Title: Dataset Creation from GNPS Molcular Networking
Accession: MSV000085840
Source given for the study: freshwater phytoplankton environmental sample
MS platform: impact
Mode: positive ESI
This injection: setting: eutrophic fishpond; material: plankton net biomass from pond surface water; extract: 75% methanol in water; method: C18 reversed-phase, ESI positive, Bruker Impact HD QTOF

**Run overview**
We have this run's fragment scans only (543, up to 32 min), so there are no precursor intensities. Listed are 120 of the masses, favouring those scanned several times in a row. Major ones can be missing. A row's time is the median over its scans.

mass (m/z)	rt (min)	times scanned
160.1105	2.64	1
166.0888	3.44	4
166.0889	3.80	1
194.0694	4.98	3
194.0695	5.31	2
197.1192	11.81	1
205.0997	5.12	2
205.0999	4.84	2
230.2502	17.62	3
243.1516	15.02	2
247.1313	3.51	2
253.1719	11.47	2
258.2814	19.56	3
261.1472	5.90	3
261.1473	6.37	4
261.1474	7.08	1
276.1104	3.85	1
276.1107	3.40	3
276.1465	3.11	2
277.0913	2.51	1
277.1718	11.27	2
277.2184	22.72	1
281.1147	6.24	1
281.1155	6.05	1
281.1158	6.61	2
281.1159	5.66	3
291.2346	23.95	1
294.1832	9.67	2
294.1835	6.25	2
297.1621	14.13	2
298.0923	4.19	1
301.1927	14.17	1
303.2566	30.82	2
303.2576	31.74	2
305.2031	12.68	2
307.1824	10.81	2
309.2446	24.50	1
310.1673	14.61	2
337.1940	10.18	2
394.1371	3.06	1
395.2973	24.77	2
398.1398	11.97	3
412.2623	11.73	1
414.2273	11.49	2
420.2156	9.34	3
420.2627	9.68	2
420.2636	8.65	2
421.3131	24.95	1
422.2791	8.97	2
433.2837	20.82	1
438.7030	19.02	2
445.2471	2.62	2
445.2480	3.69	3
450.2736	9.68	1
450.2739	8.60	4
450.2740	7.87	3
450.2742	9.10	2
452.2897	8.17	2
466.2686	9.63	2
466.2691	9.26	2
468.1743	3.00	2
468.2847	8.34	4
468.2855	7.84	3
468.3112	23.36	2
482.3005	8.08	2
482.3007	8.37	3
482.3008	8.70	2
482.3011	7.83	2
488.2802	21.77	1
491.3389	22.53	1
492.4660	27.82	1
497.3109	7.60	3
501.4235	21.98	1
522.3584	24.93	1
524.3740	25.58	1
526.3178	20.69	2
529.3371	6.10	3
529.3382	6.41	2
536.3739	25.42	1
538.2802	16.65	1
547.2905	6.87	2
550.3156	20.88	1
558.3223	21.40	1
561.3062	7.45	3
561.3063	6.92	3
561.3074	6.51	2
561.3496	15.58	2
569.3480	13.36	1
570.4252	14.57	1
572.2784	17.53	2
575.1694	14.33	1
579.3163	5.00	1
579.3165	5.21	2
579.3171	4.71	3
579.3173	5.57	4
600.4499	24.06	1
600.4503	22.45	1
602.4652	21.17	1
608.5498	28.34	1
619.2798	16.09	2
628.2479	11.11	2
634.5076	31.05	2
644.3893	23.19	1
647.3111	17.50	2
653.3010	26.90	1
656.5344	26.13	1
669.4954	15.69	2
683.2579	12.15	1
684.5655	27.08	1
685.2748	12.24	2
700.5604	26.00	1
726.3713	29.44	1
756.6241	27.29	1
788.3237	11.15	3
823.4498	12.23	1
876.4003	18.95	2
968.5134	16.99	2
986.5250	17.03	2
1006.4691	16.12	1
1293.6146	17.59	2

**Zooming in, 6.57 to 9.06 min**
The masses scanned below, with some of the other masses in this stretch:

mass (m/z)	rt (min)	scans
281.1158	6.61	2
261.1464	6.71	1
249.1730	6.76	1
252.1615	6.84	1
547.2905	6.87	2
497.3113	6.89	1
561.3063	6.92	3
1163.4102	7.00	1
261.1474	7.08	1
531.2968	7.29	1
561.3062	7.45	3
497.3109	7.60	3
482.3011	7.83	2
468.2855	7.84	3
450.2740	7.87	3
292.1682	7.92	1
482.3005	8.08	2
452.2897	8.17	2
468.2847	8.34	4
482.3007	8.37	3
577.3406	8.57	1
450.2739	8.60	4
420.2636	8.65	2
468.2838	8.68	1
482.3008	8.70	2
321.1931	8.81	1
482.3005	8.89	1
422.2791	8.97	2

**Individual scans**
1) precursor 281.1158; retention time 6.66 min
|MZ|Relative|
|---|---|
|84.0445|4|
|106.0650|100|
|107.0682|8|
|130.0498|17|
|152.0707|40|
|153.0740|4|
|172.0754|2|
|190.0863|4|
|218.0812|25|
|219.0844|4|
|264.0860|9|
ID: Ion C13H17N2O5+, likely [M+H]+ of C13H16N2O5; structure open. Class: Carboxylic acids and derivatives.
Annotated peaks:
- 84.0445 C4H6NO+
- 106.0650 C7H8N+
- 130.0498 C5H8NO3+
- 152.0707 C8H10NO2+
- 190.0863 C11H12NO2+ loss of C2H5NO3
- 218.0812 C12H12NO3+ loss of CH5NO2
- 264.0860 C13H14NO5+ loss of NH3
Chance of each structure for C13H16N2O5 [M+H]+:
- 2-amino-5-[4-(carboxymethyl)anilino]-5-oxopentanoic acid, NC(CCC(=O)Nc1ccc(CC(=O)O)cc1)C(=O)O, p=0.20
- NC(CCC(=O)NC(C(=O)O)c1ccccc1)C(=O)O (in silico), p=0.12
- other, p=0.68

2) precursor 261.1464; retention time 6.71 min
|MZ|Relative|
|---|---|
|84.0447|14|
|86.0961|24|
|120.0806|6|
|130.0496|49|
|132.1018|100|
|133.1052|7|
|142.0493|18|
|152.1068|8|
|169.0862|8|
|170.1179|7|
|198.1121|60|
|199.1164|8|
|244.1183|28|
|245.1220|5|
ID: [M+H]+ of C11H20N2O5; a weak lead is gamma-Glutamylleucine, CC(C)CC(NC(=O)CCC(N)C(=O)O)C(=O)O or something close to it. Class: Carboxylic acids and derivatives.
Annotated peaks:
- 84.0447 C4H6NO+
- 86.0961 C5H12N+
- 120.0806 C8H10N+
- 130.0496 C5H8NO3+
- 132.1018 C6H14NO2+
- 142.0493 C6H8NO3+
- 152.1068 C9H14NO+
- 169.0862 C9H13O3+ loss of C2H8N2O2
- 170.1179 C9H16NO2+ loss of C2H5NO3
- 198.1121 C10H16NO3+ loss of CH5NO2
- 244.1183 C11H18NO5+ loss of NH3

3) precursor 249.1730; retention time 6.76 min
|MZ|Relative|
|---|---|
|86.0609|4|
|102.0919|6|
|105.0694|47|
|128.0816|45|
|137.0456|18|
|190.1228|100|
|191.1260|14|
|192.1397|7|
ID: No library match. Candidate ion formulas, none certain: C13H21N4O+, score 0.59. The first would be C13H20N4O as [M+H]+. Under C13H21N4O+: fragment formulas: 190.1228 C12H16NO+, 137.0456 C5H5N4O+, 128.0816 C5H10N3O+, 105.0694 C8H9+, 102.0919 C5H12NO+, 86.0609 C4H8NO+.

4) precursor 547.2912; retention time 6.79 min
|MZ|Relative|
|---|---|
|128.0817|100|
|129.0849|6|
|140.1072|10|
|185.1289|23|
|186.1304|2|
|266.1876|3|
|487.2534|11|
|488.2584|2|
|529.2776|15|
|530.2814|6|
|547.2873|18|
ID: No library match. Formula: undetermined. Neutral losses: H2O to 529.2776. Low-mass fragments fit 140.1072 C8H14NO+.

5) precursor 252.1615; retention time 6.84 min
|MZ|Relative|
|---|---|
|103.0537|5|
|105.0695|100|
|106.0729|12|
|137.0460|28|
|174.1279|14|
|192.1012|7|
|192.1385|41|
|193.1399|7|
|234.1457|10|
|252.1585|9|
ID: Ion C14H22NO3+, likely [M+H]+ of C14H21NO3; structure open. Class: Carboxylic acids and derivatives.
Annotated peaks:
- 103.0537 C8H7+
- 105.0695 C8H9+
- 137.0460 C7H7NO2+•
- 174.1279 C12H16N+ loss of C2H6O3
- 192.1012 C11H14NO2+ loss of C3H8O
- 192.1385 C12H18NO+ loss of C2H4O2
- 252.1585 precursor

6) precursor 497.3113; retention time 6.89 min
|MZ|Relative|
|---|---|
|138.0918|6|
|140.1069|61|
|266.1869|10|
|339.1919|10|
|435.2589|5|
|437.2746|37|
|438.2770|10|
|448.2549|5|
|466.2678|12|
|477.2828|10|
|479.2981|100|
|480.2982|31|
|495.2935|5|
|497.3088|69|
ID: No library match. Formula: undetermined. Neutral losses: H2O to 479.2981, CH5N to 466.2678. Low-mass fragments fit 138.0918 C8H12NO+.

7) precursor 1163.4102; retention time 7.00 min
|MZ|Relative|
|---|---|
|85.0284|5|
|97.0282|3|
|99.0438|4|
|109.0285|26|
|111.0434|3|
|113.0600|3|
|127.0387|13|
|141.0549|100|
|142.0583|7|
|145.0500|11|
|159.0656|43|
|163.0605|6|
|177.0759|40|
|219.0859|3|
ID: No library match. Formula: undetermined. Low-mass fragments fit 141.0549 C7H9O3+, 85.0284 C4H5O2+.

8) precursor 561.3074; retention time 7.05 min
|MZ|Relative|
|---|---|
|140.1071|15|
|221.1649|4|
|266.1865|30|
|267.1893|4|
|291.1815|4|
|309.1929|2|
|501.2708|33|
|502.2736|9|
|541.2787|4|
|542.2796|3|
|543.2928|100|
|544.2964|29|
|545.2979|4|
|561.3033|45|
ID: Ion C27H41N6O7+, likely [M+H]+ of C27H40N6O7; structure open. Class: Carboxylic acids and derivatives.
Annotated peaks:
- 140.1071 C8H14NO+
- 266.1865 C14H24N3O2+
- 501.2708 C26H37N4O6+ loss of CH4N2O
- 543.2928 C27H39N6O6+ loss of H2O
- 561.3033 precursor

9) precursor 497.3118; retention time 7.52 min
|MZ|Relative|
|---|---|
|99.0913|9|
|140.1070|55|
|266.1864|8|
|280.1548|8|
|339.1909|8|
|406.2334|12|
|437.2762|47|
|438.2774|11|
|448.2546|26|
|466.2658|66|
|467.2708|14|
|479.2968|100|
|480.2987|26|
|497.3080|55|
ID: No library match. Formula: undetermined. Neutral losses: H2O to 479.2968, CH5N to 466.2658. Low-mass fragments fit 99.0913 C5H11N2+.

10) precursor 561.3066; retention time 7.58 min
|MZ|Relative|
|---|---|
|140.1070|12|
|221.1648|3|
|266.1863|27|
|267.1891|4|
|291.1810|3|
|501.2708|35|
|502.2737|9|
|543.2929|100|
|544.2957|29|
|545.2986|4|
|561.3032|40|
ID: Ion C27H41N6O7+, likely [M+H]+ of C27H40N6O7; structure open. Class: Carboxylic acids and derivatives.
Annotated peaks:
- 140.1070 C8H14NO+
- 266.1863 C14H24N3O2+
- 501.2708 C26H37N4O6+ loss of CH4N2O
- 543.2929 C27H39N6O6+ loss of H2O
- 561.3032 precursor

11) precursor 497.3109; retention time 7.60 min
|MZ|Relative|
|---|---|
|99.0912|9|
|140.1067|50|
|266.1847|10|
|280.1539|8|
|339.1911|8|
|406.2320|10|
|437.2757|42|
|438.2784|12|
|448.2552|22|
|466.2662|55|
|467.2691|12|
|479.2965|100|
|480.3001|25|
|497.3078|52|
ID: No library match. Formula: undetermined. Neutral losses: H2O to 479.2965, CH5N to 466.2662. Low-mass fragments fit 99.0912 C5H11N2+.

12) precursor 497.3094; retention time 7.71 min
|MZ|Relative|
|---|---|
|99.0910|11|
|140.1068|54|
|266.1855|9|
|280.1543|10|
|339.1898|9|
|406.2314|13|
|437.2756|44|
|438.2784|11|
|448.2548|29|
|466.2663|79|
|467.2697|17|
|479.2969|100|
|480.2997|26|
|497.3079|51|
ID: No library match. Formula: undetermined. Neutral losses: H2O to 479.2969. Low-mass fragments fit 99.0910 C5H11N2+.

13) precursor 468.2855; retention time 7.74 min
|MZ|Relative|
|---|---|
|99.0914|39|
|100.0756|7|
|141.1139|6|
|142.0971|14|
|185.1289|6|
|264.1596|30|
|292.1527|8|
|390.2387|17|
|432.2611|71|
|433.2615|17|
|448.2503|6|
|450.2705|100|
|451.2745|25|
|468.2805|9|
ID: Tentative composition C22H38N5O6+.
Annotated peaks:
- 99.0914 C5H11N2+
- 100.0756 C5H10NO+
- 141.1139 C6H13N4+
- 142.0971 C6H12N3O+
- 185.1289 C9H17N2O2+
- 264.1596 C15H22NO3+
- 390.2387 C21H32N3O4+ loss of CH6N2O2
- 432.2611 C22H34N5O4+ loss of 2 H2O
- 450.2705 C22H36N5O5+ loss of H2O
- 468.2805 precursor

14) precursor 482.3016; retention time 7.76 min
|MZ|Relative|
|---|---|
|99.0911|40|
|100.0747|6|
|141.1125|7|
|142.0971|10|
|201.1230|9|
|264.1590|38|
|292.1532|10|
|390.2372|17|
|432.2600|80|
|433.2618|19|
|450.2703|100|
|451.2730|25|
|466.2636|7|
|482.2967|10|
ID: Tentative composition C23H40N5O6+.
Annotated peaks:
- 99.0911 C5H11N2+
- 100.0747 C5H10NO+
- 141.1125 C6H13N4+
- 142.0971 C6H12N3O+
- 201.1230 C9H17N2O3+
- 264.1590 C15H22NO3+
- 292.1532 C16H22NO4+
- 390.2372 C21H32N3O4+ loss of C2H8N2O2
- 432.2600 C22H34N5O4+
- 450.2703 C22H36N5O5+ loss of CH4O
- 466.2636 C22H36N5O6+ loss of CH4
- 482.2967 precursor

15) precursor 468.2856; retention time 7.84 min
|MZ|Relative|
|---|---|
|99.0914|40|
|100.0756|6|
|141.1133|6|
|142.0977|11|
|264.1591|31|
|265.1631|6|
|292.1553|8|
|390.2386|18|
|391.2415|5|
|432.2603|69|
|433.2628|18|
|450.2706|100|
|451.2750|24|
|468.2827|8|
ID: Tentative composition C22H38N5O6+.
Annotated peaks:
- 99.0914 C5H11N2+
- 100.0756 C5H10NO+
- 141.1133 C6H13N4+
- 142.0977 C6H12N3O+
- 264.1591 C15H22NO3+
- 292.1553 C16H22NO4+
- 390.2386 C21H32N3O4+ loss of CH6N2O2
- 432.2603 C22H34N5O4+ loss of 2 H2O
- 450.2706 C22H36N5O5+ loss of H2O

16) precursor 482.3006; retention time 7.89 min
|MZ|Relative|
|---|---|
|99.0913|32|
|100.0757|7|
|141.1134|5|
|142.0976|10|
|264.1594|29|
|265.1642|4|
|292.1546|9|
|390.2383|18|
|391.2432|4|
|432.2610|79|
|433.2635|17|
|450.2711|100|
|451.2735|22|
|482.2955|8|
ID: Tentative composition C23H40N5O6+.
Annotated peaks:
- 99.0913 C5H11N2+
- 100.0757 C5H10NO+
- 141.1134 C6H13N4+
- 142.0976 C6H12N3O+
- 264.1594 C15H22NO3+
- 292.1546 C16H22NO4+
- 390.2383 C21H32N3O4+ loss of C2H8N2O2
- 432.2610 C22H34N5O4+
- 450.2711 C22H36N5O5+ loss of CH4O
- 482.2955 precursor

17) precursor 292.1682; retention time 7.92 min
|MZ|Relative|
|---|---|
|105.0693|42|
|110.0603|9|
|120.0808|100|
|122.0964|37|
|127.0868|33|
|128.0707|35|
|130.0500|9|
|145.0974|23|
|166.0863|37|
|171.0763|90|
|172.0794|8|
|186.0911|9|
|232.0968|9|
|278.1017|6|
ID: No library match. Candidate ion formulas, none certain: C15H22N3O3+, score 0.19. Low-mass fragments fit 130.0500 C5H8NO3+, 127.0868 C6H11N2O+, 122.0964 C8H12N+, 120.0808 C8H10N+, 110.0603 C6H8NO+, 105.0693 C8H9+. Possible markers: 120.0808 (phenylalanine immonium).

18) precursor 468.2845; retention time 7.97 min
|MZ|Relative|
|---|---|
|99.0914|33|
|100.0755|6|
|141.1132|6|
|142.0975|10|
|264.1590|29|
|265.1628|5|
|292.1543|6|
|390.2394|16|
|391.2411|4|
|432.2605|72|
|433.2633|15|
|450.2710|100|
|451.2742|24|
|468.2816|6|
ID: Tentative composition C22H38N5O6+.
Annotated peaks:
- 99.0914 C5H11N2+
- 100.0755 C5H10NO+
- 141.1132 C6H13N4+
- 142.0975 C6H12N3O+
- 264.1590 C15H22NO3+
- 292.1543 C16H22NO4+
- 390.2394 C21H32N3O4+ loss of CH6N2O2
- 432.2605 C22H34N5O4+ loss of 2 H2O
- 450.2710 C22H36N5O5+ loss of H2O
- 468.2816 precursor

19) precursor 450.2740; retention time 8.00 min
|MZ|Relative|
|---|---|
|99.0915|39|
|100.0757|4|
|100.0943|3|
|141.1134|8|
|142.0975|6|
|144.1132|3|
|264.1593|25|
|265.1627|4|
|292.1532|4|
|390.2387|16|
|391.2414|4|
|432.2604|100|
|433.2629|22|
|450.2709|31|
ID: Ion C22H36N5O5+, likely [M+H]+ of C22H35N5O5; structure open.
Annotated peaks:
- 99.0915 C5H11N2+
- 141.1134 C6H13N4+
- 142.0975 C6H12N3O+
- 264.1593 C15H22NO3+
- 292.1532 C16H22NO4+
- 390.2387 C21H32N3O4+ loss of CH4N2O
- 432.2604 C22H34N5O4+ loss of H2O
- 450.2709 precursor
Chance of each structure for C22H35N5O5 [M+H]+:
- Nostosin A, CCC(C)C(NC(=O)C(O)CCc1ccc(O)cc1)C(=O)NC(C=O)CCCNC(=N)N, p=0.15
- CCC(C)C(NC(=O)C(O)CCc1ccc(O)cc1)C(=O)NC1CCCN(C(=N)N)C1O, p=0.12
- other, p=0.73

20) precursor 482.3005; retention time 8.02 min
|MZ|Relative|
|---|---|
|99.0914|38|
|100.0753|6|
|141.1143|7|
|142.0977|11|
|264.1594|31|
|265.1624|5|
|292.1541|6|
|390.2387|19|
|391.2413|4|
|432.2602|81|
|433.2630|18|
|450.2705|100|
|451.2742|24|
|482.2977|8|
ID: Tentative composition C23H40N5O6+.
Annotated peaks:
- 99.0914 C5H11N2+
- 100.0753 C5H10NO+
- 141.1143 C6H13N4+
- 142.0977 C6H12N3O+
- 264.1594 C15H22NO3+
- 292.1541 C16H22NO4+
- 390.2387 C21H32N3O4+ loss of C2H8N2O2
- 432.2602 C22H34N5O4+
- 450.2705 C22H36N5O5+ loss of CH4O
- 482.2977 precursor

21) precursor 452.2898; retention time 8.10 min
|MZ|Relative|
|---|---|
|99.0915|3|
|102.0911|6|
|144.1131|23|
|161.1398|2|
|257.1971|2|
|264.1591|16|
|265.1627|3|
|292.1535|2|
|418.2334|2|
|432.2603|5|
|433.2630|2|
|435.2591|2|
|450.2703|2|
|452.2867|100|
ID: [M+H]+ of C22H37N5O5; a weak lead is Nostosin B, CCC(C)C(NC(=O)C(O)CCc1ccc(O)cc1)C(=O)NC(CO)CCCN=C(N)N or something close to it. Class: Phenols.
Annotated peaks:
- 99.0915 C5H11N2+
- 102.0911 C5H12NO+
- 144.1131 C6H14N3O+
- 161.1398 C6H17N4O+
- 257.1971 C12H25N4O2+
- 264.1591 C15H22NO3+
- 292.1535 C16H22NO4+
- 435.2591 C22H35N4O5+ loss of NH3
- 452.2867 precursor
Chance of each structure for C22H37N5O5 [M+H]+:
- Nostosin B, CCC(C)C(NC(=O)C(O)CCc1ccc(O)cc1)C(=O)NC(CO)CCCN=C(N)N, p=0.38
- other, p=0.62

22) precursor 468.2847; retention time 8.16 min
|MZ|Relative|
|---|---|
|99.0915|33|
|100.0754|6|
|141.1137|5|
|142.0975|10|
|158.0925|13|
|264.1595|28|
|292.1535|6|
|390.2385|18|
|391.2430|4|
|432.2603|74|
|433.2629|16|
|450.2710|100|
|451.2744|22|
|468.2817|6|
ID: Tentative composition C22H38N5O6+.
Annotated peaks:
- 99.0915 C5H11N2+
- 100.0754 C5H10NO+
- 141.1137 C6H13N4+
- 142.0975 C6H12N3O+
- 158.0925 C6H12N3O2+
- 264.1595 C15H22NO3+
- 292.1535 C16H22NO4+
- 390.2385 C21H32N3O4+ loss of CH6N2O2
- 432.2603 C22H34N5O4+ loss of 2 H2O
- 450.2710 C22H36N5O5+ loss of H2O
- 468.2817 precursor

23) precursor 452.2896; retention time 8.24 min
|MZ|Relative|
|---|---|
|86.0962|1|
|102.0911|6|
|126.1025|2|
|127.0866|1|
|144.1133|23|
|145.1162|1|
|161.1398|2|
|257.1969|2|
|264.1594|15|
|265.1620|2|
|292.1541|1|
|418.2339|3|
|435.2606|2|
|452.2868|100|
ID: [M+H]+ of C22H37N5O5; a weak lead is Nostosin B, CCC(C)C(NC(=O)C(O)CCc1ccc(O)cc1)C(=O)NC(CO)CCCN=C(N)N or something close to it. Class: Phenols.
Annotated peaks:
- 86.0962 C5H12N+
- 102.0911 C5H12NO+
- 126.1025 C6H12N3+
- 127.0866 C6H11N2O+
- 144.1133 C6H14N3O+
- 161.1398 C6H17N4O+
- 257.1969 C12H25N4O2+
- 264.1594 C15H22NO3+
- 292.1541 C16H22NO4+
- 435.2606 C22H35N4O5+ loss of NH3
- 452.2868 precursor
Chance of each structure for C22H37N5O5 [M+H]+:
- Nostosin B, CCC(C)C(NC(=O)C(O)CCc1ccc(O)cc1)C(=O)NC(CO)CCCN=C(N)N, p=0.38
- other, p=0.62

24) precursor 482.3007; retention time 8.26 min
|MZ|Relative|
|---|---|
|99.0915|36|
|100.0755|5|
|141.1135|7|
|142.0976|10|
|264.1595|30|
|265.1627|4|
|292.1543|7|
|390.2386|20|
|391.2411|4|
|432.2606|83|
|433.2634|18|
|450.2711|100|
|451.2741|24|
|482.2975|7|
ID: Tentative composition C23H40N5O6+.
Annotated peaks:
- 99.0915 C5H11N2+
- 100.0755 C5H10NO+
- 141.1135 C6H13N4+
- 142.0976 C6H12N3O+
- 264.1595 C15H22NO3+
- 292.1543 C16H22NO4+
- 390.2386 C21H32N3O4+ loss of C2H8N2O2
- 432.2606 C22H34N5O4+
- 450.2711 C22H36N5O5+ loss of CH4O
- 482.2975 precursor

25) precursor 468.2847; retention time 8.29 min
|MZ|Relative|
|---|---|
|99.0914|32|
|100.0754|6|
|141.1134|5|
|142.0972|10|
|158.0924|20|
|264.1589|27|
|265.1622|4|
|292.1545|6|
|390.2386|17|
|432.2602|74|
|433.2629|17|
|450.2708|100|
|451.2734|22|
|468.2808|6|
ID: Tentative composition C22H38N5O6+.
Annotated peaks:
- 99.0914 C5H11N2+
- 100.0754 C5H10NO+
- 141.1134 C6H13N4+
- 142.0972 C6H12N3O+
- 158.0924 C6H12N3O2+
- 264.1589 C15H22NO3+
- 292.1545 C16H22NO4+
- 390.2386 C21H32N3O4+ loss of CH6N2O2
- 432.2602 C22H34N5O4+ loss of 2 H2O
- 450.2708 C22H36N5O5+ loss of H2O
- 468.2808 precursor

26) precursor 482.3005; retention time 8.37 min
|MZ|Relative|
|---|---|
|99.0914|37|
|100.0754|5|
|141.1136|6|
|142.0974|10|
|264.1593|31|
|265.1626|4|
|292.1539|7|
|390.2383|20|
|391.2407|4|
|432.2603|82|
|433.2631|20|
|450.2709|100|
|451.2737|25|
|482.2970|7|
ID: Tentative composition C23H40N5O6+.
Annotated peaks:
- 99.0914 C5H11N2+
- 100.0754 C5H10NO+
- 141.1136 C6H13N4+
- 142.0974 C6H12N3O+
- 264.1593 C15H22NO3+
- 292.1539 C16H22NO4+
- 390.2383 C21H32N3O4+ loss of C2H8N2O2
- 432.2603 C22H34N5O4+
- 450.2709 C22H36N5O5+ loss of CH4O
- 482.2970 precursor

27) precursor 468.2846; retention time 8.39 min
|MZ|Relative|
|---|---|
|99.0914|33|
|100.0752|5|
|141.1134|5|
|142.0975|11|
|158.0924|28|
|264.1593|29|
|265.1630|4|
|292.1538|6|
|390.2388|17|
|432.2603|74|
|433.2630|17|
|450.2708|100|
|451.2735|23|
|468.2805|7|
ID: Tentative composition C22H38N5O6+.
Annotated peaks:
- 99.0914 C5H11N2+
- 100.0752 C5H10NO+
- 141.1134 C6H13N4+
- 142.0975 C6H12N3O+
- 158.0924 C6H12N3O2+
- 264.1593 C15H22NO3+
- 292.1538 C16H22NO4+
- 390.2388 C21H32N3O4+ loss of CH6N2O2
- 432.2603 C22H34N5O4+ loss of 2 H2O
- 450.2708 C22H36N5O5+ loss of H2O
- 468.2805 precursor

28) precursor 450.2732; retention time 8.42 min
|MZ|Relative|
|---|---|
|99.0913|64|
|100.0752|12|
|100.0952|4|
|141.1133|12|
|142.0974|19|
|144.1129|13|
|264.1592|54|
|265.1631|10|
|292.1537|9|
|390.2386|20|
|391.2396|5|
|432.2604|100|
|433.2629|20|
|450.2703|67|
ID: Ion C22H36N5O5+, likely [M+H]+ of C22H35N5O5; structure open.
Annotated peaks:
- 99.0913 C5H11N2+
- 100.0752 C5H10NO+
- 141.1133 C6H13N4+
- 142.0974 C6H12N3O+
- 144.1129 C6H14N3O+
- 264.1592 C15H22NO3+
- 292.1537 C16H22NO4+
- 390.2386 C21H32N3O4+ loss of CH4N2O
- 432.2604 C22H34N5O4+ loss of H2O
- 450.2703 precursor
Chance of each structure for C22H35N5O5 [M+H]+:
- Nostosin A, CCC(C)C(NC(=O)C(O)CCc1ccc(O)cc1)C(=O)NC(C=O)CCCNC(=N)N, p=0.15
- CCC(C)C(NC(=O)C(O)CCc1ccc(O)cc1)C(=O)NC1CCCN(C(=N)N)C1O, p=0.12
- other, p=0.73

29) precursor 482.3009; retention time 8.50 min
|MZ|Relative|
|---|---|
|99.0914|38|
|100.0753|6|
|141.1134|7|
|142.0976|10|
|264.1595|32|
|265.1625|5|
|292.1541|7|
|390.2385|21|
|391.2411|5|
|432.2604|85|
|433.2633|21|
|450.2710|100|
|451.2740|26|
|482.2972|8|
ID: Tentative composition C23H40N5O6+.
Annotated peaks:
- 99.0914 C5H11N2+
- 100.0753 C5H10NO+
- 141.1134 C6H13N4+
- 142.0976 C6H12N3O+
- 264.1595 C15H22NO3+
- 292.1541 C16H22NO4+
- 390.2385 C21H32N3O4+ loss of C2H8N2O2
- 432.2604 C22H34N5O4+
- 450.2710 C22H36N5O5+ loss of CH4O
- 482.2972 precursor

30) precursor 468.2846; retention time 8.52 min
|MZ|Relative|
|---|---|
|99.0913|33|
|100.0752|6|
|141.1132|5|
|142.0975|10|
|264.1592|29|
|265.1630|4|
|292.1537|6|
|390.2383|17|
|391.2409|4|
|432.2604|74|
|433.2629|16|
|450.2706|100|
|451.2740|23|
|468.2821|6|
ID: Tentative composition C22H38N5O6+.
Annotated peaks:
- 99.0913 C5H11N2+
- 100.0752 C5H10NO+
- 141.1132 C6H13N4+
- 142.0975 C6H12N3O+
- 264.1592 C15H22NO3+
- 292.1537 C16H22NO4+
- 390.2383 C21H32N3O4+ loss of CH6N2O2
- 432.2604 C22H34N5O4+ loss of 2 H2O
- 450.2706 C22H36N5O5+ loss of H2O
- 468.2821 precursor

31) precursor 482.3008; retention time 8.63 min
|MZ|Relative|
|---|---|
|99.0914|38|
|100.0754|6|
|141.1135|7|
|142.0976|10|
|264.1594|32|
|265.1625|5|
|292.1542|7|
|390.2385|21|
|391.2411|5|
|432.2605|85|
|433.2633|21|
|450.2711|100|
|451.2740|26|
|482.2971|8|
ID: Tentative composition C23H40N5O6+.
Annotated peaks:
- 99.0914 C5H11N2+
- 100.0754 C5H10NO+
- 141.1135 C6H13N4+
- 142.0976 C6H12N3O+
- 264.1594 C15H22NO3+
- 292.1542 C16H22NO4+
- 390.2385 C21H32N3O4+ loss of C2H8N2O2
- 432.2605 C22H34N5O4+
- 450.2711 C22H36N5O5+ loss of CH4O
- 482.2971 precursor

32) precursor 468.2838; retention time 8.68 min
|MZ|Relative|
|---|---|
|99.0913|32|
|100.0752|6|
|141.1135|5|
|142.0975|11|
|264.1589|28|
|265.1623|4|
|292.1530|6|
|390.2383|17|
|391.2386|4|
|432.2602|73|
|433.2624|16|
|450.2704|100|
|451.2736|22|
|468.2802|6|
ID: Tentative composition C22H38N5O6+.
Annotated peaks:
- 99.0913 C5H11N2+
- 100.0752 C5H10NO+
- 141.1135 C6H13N4+
- 142.0975 C6H12N3O+
- 264.1589 C15H22NO3+
- 292.1530 C16H22NO4+
- 390.2383 C21H32N3O4+ loss of CH6N2O2
- 432.2602 C22H34N5O4+ loss of 2 H2O
- 450.2704 C22H36N5O5+ loss of H2O
- 468.2802 precursor

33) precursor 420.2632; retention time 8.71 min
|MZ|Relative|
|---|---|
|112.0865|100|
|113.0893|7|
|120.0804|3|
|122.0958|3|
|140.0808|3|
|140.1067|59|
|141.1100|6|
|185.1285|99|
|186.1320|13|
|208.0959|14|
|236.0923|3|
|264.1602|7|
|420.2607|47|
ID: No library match. Candidate ion formulas, none certain: C21H34N5O4+, score 0.10. Low-mass fragments fit 112.0865 C5H10N3+.

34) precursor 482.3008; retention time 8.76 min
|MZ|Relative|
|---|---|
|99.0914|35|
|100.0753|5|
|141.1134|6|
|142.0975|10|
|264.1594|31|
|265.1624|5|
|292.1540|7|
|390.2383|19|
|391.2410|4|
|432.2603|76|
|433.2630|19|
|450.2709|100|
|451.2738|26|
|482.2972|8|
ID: Tentative composition C23H40N5O6+.
Annotated peaks:
- 99.0914 C5H11N2+
- 100.0753 C5H10NO+
- 141.1134 C6H13N4+
- 142.0975 C6H12N3O+
- 264.1594 C15H22NO3+
- 292.1540 C16H22NO4+
- 390.2383 C21H32N3O4+ loss of C2H8N2O2
- 432.2603 C22H34N5O4+
- 450.2709 C22H36N5O5+ loss of CH4O
- 482.2972 precursor

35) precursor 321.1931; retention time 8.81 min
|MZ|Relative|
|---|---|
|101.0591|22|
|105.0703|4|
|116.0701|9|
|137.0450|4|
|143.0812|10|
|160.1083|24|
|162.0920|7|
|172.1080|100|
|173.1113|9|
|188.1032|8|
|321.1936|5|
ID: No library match. Candidate ion formulas, none certain: C16H25N4O3+, score 0.19. Low-mass fragments fit 143.0812 C6H11N2O2+, 116.0701 C5H10NO2+.

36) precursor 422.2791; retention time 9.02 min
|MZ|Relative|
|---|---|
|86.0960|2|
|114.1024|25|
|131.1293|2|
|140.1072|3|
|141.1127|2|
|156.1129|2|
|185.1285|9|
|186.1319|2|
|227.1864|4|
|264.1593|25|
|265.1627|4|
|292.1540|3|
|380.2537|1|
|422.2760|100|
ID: Ion C21H36N5O4+, likely [M+H]+ of C21H35N5O4; structure open.
Annotated peaks:
- 86.0960 C5H12N+
- 114.1024 C5H12N3+
- 131.1293 C5H15N4+
- 140.1072 C8H14NO+
- 156.1129 C7H14N3O+
- 185.1285 C9H17N2O2+
- 227.1864 C11H23N4O+
- 264.1593 C15H22NO3+
- 292.1540 C16H22NO4+
- 380.2537 C20H34N3O4+ loss of CH2N2
- 422.2760 precursor

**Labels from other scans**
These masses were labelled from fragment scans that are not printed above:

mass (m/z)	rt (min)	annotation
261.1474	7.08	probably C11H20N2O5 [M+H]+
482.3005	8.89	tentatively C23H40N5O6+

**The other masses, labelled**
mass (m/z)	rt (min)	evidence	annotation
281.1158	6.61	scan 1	probably C13H16N2O5 [M+H]+
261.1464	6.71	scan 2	tentatively gamma-Glutamylleucine or an isomer, C11H20N2O5 [M+H]+
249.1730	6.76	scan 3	not assigned
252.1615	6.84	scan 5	probably C14H21NO3 [M+H]+
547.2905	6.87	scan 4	not assigned
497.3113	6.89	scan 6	not assigned
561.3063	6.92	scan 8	probably C27H40N6O7 [M+H]+
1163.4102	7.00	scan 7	not assigned
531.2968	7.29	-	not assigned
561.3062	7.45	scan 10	probably C27H40N6O7 [M+H]+
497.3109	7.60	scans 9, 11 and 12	not assigned
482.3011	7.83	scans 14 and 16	tentatively C23H40N5O6+
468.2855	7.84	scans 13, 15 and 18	tentatively C22H38N5O6+
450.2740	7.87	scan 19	probably C22H35N5O5 [M+H]+
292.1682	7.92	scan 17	not assigned
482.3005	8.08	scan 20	tentatively C23H40N5O6+
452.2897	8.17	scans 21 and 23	tentatively Nostosin B or an isomer, C22H37N5O5 [M+H]+
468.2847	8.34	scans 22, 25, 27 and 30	tentatively C22H38N5O6+
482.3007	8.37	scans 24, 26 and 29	tentatively C23H40N5O6+
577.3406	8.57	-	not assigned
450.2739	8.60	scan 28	probably C22H35N5O5 [M+H]+
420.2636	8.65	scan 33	not assigned
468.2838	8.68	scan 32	tentatively C22H38N5O6+
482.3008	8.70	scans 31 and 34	tentatively C23H40N5O6+
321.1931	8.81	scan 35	not assigned
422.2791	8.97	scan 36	probably C21H35N5O4 [M+H]+